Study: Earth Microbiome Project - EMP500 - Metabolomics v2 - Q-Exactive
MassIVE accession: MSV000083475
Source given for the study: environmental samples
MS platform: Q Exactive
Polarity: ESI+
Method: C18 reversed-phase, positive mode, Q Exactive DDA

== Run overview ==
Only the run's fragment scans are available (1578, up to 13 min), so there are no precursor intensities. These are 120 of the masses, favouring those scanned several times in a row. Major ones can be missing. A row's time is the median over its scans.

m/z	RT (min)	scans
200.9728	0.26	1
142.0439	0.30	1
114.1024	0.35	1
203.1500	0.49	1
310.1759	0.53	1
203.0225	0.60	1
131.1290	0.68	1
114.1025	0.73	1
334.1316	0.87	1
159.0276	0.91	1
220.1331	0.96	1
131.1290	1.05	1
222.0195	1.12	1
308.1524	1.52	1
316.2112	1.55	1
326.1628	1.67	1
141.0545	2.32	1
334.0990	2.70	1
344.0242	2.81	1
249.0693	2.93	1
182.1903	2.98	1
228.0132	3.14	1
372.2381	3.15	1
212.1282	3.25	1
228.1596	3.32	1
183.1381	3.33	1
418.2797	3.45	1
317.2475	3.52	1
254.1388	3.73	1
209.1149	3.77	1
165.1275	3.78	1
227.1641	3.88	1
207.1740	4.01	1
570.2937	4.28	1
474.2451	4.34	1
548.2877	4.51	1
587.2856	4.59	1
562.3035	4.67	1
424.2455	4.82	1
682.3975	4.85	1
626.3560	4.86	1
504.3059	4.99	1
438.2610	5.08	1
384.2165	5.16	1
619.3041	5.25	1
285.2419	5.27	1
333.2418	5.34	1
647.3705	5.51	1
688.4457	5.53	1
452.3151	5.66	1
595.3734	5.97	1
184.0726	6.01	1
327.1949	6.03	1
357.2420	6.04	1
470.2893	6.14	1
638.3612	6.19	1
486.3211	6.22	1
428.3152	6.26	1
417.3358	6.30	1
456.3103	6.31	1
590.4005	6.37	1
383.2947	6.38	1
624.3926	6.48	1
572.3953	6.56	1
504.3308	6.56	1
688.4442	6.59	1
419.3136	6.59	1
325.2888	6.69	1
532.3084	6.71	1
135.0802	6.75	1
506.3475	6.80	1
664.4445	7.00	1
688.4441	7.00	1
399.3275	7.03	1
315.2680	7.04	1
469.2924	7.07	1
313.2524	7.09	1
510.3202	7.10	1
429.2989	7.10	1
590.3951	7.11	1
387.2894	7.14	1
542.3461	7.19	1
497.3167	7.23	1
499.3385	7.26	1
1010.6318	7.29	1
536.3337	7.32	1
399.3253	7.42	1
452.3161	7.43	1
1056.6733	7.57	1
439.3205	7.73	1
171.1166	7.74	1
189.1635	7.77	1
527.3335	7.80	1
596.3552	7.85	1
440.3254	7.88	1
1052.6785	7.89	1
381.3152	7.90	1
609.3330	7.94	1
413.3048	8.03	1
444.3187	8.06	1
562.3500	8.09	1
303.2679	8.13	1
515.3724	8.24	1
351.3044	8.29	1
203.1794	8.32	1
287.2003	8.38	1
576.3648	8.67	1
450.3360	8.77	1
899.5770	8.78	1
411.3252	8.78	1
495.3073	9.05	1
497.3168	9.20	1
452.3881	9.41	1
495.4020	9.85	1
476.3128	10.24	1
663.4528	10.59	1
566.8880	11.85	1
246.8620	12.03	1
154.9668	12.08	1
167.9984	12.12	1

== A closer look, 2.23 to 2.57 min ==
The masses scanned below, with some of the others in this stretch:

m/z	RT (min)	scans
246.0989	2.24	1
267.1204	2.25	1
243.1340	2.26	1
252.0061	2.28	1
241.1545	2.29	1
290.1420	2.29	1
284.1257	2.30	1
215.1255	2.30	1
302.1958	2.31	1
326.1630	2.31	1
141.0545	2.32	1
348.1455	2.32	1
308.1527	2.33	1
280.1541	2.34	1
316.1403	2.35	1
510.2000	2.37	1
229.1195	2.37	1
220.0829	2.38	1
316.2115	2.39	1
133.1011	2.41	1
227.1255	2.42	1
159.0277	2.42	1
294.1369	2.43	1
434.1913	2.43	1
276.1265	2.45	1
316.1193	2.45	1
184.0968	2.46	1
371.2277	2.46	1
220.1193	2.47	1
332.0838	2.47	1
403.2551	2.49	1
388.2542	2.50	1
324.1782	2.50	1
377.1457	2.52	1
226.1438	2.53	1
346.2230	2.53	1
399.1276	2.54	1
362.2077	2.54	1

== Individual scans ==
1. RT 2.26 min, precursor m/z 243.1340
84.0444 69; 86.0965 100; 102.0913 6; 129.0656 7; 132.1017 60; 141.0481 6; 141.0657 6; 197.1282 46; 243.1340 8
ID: Likely formula C11H18N2O4 ([M+H]+, ion C11H19N2O4+). Confidence 0.82.
Peak assignments:
- 243.1340 precursor
- 197.1282 C10H17N2O2+
- 141.0657 C6H9N2O2+
- 132.1017 C6H14NO2+
- 129.0656 C5H9N2O2+
- 102.0913 C5H12NO+
- 86.0965 C5H12N+
- 84.0444 C4H6NO+
Structure candidates for C11H18N2O4 [M+H]+, most likely first:
- 3-(5-butan-2-yl-3,6-dioxopiperazin-2-yl)propanoic acid, CCC(C)C1NC(=O)C(CCC(=O)O)NC1=O (0.04)
- PyroglutamylIsoleucine, CCC(C)C(NC(=O)C1CCC(=O)N1)C(=O)O (0.04)
- Pyroglutamylleucine, CC(C)CC(NC(=O)C1CCC(=O)N1)C(=O)O (0.04)
- something else (0.88)

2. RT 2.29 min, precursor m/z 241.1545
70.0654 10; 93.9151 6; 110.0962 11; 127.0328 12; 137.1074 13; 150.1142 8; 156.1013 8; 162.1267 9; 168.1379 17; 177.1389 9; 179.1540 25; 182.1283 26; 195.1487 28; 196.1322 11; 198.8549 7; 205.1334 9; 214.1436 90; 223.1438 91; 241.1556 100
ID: Likely formula C12H20N2O3 ([M+H]+, ion C12H21N2O3+). Confidence 0.74.
Peak assignments:
- 241.1556 precursor
- 223.1438 C12H19N2O2+
- 214.1436 C11H20NO3+
- 205.1334 C12H17N2O+
- 196.1322 C11H18NO2+
- 195.1487 C11H19N2O+
- 179.1540 C11H19N2+
- 177.1389 C11H17N2+
- 168.1379 C10H18NO+
- 162.1267 C11H16N+
- 156.1013 C8H14NO2+
- 137.1074 C8H13N2+
- 110.0962 C7H12N+
- 70.0654 C4H8N+

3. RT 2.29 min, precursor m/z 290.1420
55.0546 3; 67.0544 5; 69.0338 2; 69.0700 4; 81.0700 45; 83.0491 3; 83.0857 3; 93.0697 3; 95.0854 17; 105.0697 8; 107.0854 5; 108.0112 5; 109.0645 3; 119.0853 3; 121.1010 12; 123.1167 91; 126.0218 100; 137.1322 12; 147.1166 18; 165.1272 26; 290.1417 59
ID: The ion is C13H24NO4S+. Confidence 0.92.
Peak assignments:
- 290.1417 precursor
- 165.1272 C11H17O+
- 147.1166 C11H15+
- 137.1322 C10H17+
- 126.0218 C2H8NO3S+
- 108.0112 C2H6NO2S+
- 107.0854 C8H11+
- 105.0697 C8H9+
- 95.0854 C7H11+
- 81.0700 C6H9+
- 67.0544 C5H7+

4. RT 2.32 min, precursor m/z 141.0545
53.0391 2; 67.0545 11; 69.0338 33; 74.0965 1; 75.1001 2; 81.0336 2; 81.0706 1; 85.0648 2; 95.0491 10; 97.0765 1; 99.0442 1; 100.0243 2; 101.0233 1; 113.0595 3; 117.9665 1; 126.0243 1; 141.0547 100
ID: Likely formula C7H8O3 ([M+H]+, ion C7H9O3+). Confidence 0.75.
Peak assignments:
- 141.0547 precursor
- 113.0595 C6H9O2+
- 95.0491 C6H7O+
- 85.0648 C5H9O+
- 81.0336 C5H5O+
- 69.0338 C4H5O+
- 67.0545 C5H7+
- 53.0391 C4H5+

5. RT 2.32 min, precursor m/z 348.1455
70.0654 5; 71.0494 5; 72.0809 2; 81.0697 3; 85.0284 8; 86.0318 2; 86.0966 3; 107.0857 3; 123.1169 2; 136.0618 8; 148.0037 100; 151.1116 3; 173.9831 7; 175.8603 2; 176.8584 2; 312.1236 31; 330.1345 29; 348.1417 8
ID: Candidate ion formulas, none certain: C13H27NNaO6S+ 0.09. Mass differences fit H2O to 330.1345, 2 H2O to 312.1236. Low-mass fragments fit 136.0618 C5H6N5+, 85.0284 C4H5O2+, 71.0494 C4H7O+.

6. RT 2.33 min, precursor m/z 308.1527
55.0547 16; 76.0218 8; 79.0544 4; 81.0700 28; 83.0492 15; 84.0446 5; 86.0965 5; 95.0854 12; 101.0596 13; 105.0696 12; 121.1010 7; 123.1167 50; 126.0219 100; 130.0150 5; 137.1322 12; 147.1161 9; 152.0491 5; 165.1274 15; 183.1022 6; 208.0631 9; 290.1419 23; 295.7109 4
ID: Tentatively the lipid FA 11:1;O amide of taurine (C13H25NO5S, [M+H]+). Confidence 0.51.
Peak assignments:
- 290.1419 C13H24NO4S+
- 208.0631 C7H14NO4S+
- 183.1022 C10H15O3+
- 165.1274 C11H17O+
- 147.1161 C11H15+
- 137.1322 C10H17+
- 126.0219 C2H8NO3S+
- 105.0696 C8H9+
- 101.0596 C5H9O2+
- 95.0854 C7H11+
- 86.0965 C5H12N+
- 84.0446 C4H6NO+
- 83.0492 C5H7O+
- 81.0700 C6H9+
- 79.0544 C6H7+
- 76.0218 C2H6NS+
- 55.0547 C4H7+

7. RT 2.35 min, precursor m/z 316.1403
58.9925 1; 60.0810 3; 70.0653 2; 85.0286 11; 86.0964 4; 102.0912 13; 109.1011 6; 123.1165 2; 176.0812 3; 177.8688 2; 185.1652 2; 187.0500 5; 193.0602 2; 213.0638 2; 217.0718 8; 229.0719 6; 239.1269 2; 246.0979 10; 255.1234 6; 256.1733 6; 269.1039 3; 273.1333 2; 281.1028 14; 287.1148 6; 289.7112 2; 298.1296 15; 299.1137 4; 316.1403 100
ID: Ion formula probably C15H18N5O3+. Confidence 0.76.
Peak assignments:
- 316.1403 precursor
- 299.1137 C15H15N4O3+
- 298.1296 C15H16N5O2+
- 281.1028 C15H13N4O2+
- 269.1039 C14H13N4O2+
- 255.1234 C14H15N4O+
- 246.0979 C11H12N5O2+
- 229.0719 C11H9N4O2+
- 217.0718 C10H9N4O2+
- 213.0638 C10H7N5O+•
- 193.0602 C9H9N2O3+
- 187.0500 C10H7N2O2+
- 176.0812 C9H10N3O+
- 109.1011 C8H13+
- 102.0912 C5H12NO+
- 86.0964 C5H12N+
- 85.0286 C4H5O2+
- 70.0653 C4H8N+
- 60.0810 C3H10N+

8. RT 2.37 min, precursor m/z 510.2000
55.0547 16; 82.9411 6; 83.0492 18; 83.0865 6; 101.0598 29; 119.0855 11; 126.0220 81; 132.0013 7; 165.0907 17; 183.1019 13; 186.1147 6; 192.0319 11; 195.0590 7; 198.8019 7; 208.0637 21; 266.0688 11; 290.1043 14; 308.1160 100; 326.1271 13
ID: Low-mass fragments fit 119.0855 C9H11+, 101.0598 C5H9O2+, 83.0492 C5H7O+, 55.0547 C4H7+.

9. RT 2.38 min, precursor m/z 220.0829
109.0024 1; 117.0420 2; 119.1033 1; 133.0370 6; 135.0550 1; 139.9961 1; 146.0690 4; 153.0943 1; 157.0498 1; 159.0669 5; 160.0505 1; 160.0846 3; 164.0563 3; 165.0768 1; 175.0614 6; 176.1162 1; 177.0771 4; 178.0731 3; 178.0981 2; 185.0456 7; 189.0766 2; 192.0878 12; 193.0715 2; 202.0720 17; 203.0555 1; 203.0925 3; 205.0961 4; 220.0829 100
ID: Level 3: C9H9N5O2 | [M+H]+ | CCC(=O)c1cnc2[nH]c(N)nc(=O)c2n1 or isomer.
Peak assignments:
- 220.0829 precursor
- 203.0555 C9H7N4O2+
- 202.0720 C9H8N5O+
- 193.0715 C8H9N4O2+
- 192.0878 C8H10N5O+
- 185.0456 C9H5N4O+
- 178.0731 C7H8N5O+
- 177.0771 C8H9N4O+
- 175.0614 C8H7N4O+
- 165.0768 C7H9N4O+
- 164.0563 C6H6N5O+
- 160.0505 C8H6N3O+
- 159.0669 C8H7N4+
- 157.0498 C8H5N4+
- 135.0550 C7H7N2O+

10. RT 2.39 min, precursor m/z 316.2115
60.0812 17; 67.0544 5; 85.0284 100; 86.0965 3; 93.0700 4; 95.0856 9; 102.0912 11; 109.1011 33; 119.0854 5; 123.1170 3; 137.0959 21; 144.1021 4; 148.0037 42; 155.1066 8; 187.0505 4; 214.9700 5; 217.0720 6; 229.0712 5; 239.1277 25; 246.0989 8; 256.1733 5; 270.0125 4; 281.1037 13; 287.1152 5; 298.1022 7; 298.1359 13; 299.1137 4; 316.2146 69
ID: Fragments are those of a acylcarnitine. Mass fits CAR 9:1;O, C16H29NO5, as [M+H]+.
Peak assignments:
- 316.2146 precursor
- 239.1277 C13H19O4+
- 155.1066 C9H15O2+
- 137.0959 C9H13O+
- 119.0854 C9H11+
- 109.1011 C8H13+
- 102.0912 C5H12NO+
- 95.0856 C7H11+
- 85.0284 C4H5O2+
- 67.0544 C5H7+
- 60.0812 C3H10N+

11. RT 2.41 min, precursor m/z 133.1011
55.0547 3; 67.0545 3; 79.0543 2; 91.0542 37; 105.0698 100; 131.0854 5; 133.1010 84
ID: The ion is C10H13+. Confidence 1.00.
Peak assignments:
- 105.0698 C8H9+
- 91.0542 C7H7+

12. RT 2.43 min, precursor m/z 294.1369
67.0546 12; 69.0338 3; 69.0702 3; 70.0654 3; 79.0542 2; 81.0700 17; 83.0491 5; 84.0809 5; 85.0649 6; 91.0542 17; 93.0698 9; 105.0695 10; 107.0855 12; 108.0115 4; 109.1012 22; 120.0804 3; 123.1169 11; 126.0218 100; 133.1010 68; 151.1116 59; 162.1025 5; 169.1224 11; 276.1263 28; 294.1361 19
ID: Tentatively the lipid FA 10:1;O amide of taurine (C12H23NO5S, [M+H]+). Confidence 0.54.
Peak assignments:
- 294.1361 precursor
- 276.1263 C12H22NO4S+
- 169.1224 C10H17O2+
- 151.1116 C10H15O+
- 126.0218 C2H8NO3S+
- 109.1012 C8H13+
- 108.0115 C2H6NO2S+
- 107.0855 C8H11+
- 105.0695 C8H9+
- 93.0698 C7H9+
- 91.0542 C7H7+
- 85.0649 C5H9O+
- 84.0809 C5H10N+
- 83.0491 C5H7O+
- 81.0700 C6H9+
- 67.0546 C5H7+

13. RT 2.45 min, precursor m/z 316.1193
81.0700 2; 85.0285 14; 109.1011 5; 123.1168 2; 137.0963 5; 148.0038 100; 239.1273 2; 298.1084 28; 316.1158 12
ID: Elutes with scan 12, and the two masses fit one molecule, C12H23NO5S, as [M+H]+ there and [M+Na]+ here. That would make the ion C12H23NNaO5S+.
Peak assignments:
- 316.1158 precursor
- 298.1084 C12H21NNaO4S+
- 148.0038 C2H7NNaO3S+
- 137.0963 C9H13O+
- 109.1011 C8H13+
- 85.0285 C4H5O2+

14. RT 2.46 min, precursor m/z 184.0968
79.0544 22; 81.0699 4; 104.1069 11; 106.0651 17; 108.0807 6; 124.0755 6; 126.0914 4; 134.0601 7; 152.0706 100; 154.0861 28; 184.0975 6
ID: Likely formula C9H13NO3 ([M+H]+, ion C9H14NO3+). Confidence 0.99.
Peak assignments:
- 184.0975 precursor
- 154.0861 C8H12NO2+
- 152.0706 C8H10NO2+
- 134.0601 C8H8NO+
- 124.0755 C7H10NO+
- 108.0807 C7H10N+
- 106.0651 C7H8N+
- 81.0699 C6H9+
- 79.0544 C6H7+
Structure candidates for C9H13NO3 [M+H]+, most likely first:
- Ginkgotoxin, COCc1c(CO)cnc(C)c1O (0.19)
- something else (0.81)

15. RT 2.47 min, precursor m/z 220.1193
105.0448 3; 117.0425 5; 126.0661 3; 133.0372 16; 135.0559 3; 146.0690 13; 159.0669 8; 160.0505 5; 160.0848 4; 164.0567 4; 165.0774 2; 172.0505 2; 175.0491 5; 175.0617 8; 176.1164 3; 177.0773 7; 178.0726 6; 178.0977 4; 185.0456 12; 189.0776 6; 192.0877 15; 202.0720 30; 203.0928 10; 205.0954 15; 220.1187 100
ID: Mass differences fit NH3 to 203.0928, C2H4 to 192.0877, C3H6 to 178.0726, C2H7N to 175.0617. Low-mass fragments fit 164.0567 C6H6N5O+, 126.0661 C5H8N3O+, 105.0448 C6H5N2+.

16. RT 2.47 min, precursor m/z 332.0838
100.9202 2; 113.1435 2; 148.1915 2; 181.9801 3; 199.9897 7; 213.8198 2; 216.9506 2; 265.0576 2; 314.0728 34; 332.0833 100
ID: Mass differences fit H2O to 314.0728.

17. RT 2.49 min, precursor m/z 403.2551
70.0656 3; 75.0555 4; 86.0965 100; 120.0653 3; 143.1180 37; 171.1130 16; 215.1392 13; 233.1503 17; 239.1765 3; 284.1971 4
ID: Likely formula C18H34N4O6 ([M+H]+, ion C18H35N4O6+). Confidence 0.99.
Peak assignments:
- 233.1503 C10H21N2O4+
- 215.1392 C10H19N2O3+
- 171.1130 C8H15N2O2+
- 143.1180 C7H15N2O+
- 86.0965 C5H12N+

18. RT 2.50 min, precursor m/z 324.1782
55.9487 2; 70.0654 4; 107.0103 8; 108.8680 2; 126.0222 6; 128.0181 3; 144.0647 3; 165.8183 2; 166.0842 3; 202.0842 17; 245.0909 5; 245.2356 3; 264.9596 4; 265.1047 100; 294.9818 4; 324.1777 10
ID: The ion is C15H27NNaO5+. This ion alone may not settle the call. Confidence 0.93.
Peak assignments:
- 324.1777 precursor
- 265.1047 C12H18NaO5+
- 107.0103 C4H4NaO2+
- 70.0654 C4H8N+

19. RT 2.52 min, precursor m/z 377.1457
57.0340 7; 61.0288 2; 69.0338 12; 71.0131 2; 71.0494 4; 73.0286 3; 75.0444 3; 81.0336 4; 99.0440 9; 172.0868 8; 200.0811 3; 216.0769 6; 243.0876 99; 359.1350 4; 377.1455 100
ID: [M+H]+, C17H20N4O6, Cc1cc2nc3c(=O)[nH]c(=O)nc-3n(CC(O)C(O)C(O)CO)c2cc1C, Riboflavin [level 2].
Peak assignments:
- 377.1455 precursor
- 359.1350 C17H19N4O5+
- 243.0876 C12H11N4O2+
- 216.0769 C11H10N3O2+
- 200.0811 C11H10N3O+
- 172.0868 C10H10N3+
- 99.0440 C5H7O2+
- 81.0336 C5H5O+
- 75.0444 C3H7O2+
- 73.0286 C3H5O2+
- 71.0494 C4H7O+
- 71.0131 C3H3O2+
- 69.0338 C4H5O+
- 61.0288 C2H5O2+
- 57.0340 C3H5O+

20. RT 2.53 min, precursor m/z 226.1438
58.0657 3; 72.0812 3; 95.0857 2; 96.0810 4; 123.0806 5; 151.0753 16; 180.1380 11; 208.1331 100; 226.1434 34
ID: Likely formula C12H19NO3 ([M+H]+, ion C12H20NO3+). Confidence 0.92.
Peak assignments:
- 226.1434 precursor
- 208.1331 C12H18NO2+
- 180.1380 C11H18NO+
- 151.0753 C9H11O2+
- 123.0806 C8H11O+

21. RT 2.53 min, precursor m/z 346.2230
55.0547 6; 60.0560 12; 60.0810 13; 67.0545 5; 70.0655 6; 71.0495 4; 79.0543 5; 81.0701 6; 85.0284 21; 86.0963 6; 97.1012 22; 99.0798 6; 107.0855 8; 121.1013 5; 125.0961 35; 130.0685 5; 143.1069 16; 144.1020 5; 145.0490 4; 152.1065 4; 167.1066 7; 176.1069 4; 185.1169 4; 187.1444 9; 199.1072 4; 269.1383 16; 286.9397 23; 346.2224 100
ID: Lipid: CAR 10:1;O2 (C17H31NO6, [M+H]+).
Peak assignments:
- 346.2224 precursor
- 269.1383 C14H21O5+
- 185.1169 C10H17O3+
- 176.1069 C11H14NO+
- 167.1066 C10H15O2+
- 152.1065 C9H14NO+
- 145.0490 C6H9O4+
- 144.1020 C7H14NO2+
- 143.1069 C8H15O2+
- 125.0961 C8H13O+
- 107.0855 C8H11+
- 99.0798 C6H11O+
- 97.1012 C7H13+
- 86.0963 C5H12N+
- 85.0284 C4H5O2+
- 81.0701 C6H9+
- 79.0543 C6H7+
- 71.0495 C4H7O+
- 70.0655 C4H8N+
- 67.0545 C5H7+
- 60.0810 C3H10N+
- 55.0547 C4H7+

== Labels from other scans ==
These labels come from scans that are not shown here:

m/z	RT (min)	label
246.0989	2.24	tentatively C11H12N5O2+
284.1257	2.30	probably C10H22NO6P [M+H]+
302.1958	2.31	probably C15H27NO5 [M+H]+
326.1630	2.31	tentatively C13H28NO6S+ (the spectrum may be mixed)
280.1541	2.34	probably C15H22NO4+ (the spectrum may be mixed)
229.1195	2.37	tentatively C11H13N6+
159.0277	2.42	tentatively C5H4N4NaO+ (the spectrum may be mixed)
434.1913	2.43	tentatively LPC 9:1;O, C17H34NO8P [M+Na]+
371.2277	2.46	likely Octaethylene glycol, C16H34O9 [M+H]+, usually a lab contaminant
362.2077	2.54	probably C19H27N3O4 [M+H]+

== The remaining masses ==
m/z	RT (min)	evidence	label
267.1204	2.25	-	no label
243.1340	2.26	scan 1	probably C11H18N2O4 [M+H]+
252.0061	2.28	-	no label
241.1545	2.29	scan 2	probably C12H20N2O3 [M+H]+
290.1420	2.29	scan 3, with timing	probably [M+H-H2O]+ of the molecule that gives 308.1527 (tentatively FA 11:1;O amide of taurine)
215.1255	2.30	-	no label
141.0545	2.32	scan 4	probably C7H8O3 [M+H]+
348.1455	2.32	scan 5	no label
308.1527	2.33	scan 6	tentatively FA 11:1;O amide of taurine, C13H25NO5S [M+H]+
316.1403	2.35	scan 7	tentatively C15H18N5O3+
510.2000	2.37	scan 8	no label
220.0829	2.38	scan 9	tentatively CCC(=O)c1cnc2[nH]c(N)nc(=O)c2n1 or an isomer, C9H9N5O2 [M+H]+
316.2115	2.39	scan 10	CAR 9:1;O, C16H29NO5 [M+H]+
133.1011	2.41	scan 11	C10H13+
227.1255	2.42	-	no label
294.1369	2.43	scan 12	tentatively FA 10:1;O amide of taurine, C12H23NO5S [M+H]+
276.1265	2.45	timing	probably [M+H-H2O]+ of the molecule that gives 294.1369 (tentatively FA 10:1;O amide of taurine)
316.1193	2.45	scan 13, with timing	probably [M+Na]+ of the molecule that gives 294.1369 (tentatively FA 10:1;O amide of taurine)
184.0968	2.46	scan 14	probably C9H13NO3 [M+H]+
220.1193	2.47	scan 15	no label
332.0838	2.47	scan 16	no label
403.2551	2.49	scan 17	probably C18H34N4O6 [M+H]+
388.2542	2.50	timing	probably [M+NH4]+ of the molecule that gives 371.2277 (likely Octaethylene glycol), usually a lab contaminant
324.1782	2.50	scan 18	probably C15H27NNaO5+
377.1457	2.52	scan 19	putatively Riboflavin, C17H20N4O6 [M+H]+
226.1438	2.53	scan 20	probably C12H19NO3 [M+H]+
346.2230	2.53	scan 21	CAR 10:1;O2, C17H31NO6 [M+H]+
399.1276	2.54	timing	probably [M+Na]+ of the molecule that gives 377.1457 (putatively Riboflavin)

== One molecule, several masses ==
- At 2.33 min, 2 masses probably come from one molecule, tentatively FA 11:1;O amide of taurine (C13H25NO5S): 308.1527 [M+H]+ and 290.1420 [M+H-H2O]+.
- At 2.43 min, 3 masses probably come from one molecule, tentatively FA 10:1;O amide of taurine (C12H23NO5S): 294.1369 [M+H]+, 316.1193 [M+Na]+ and 276.1265 [M+H-H2O]+.
- At 2.46 min, 2 masses probably come from one molecule, likely Octaethylene glycol (C16H34O9), usually a lab contaminant: 371.2277 [M+H]+ and 388.2542 [M+NH4]+.
- At 2.52 min, 2 masses probably come from one molecule, putatively Riboflavin (C17H20N4O6): 377.1457 [M+H]+ and 399.1276 [M+Na]+.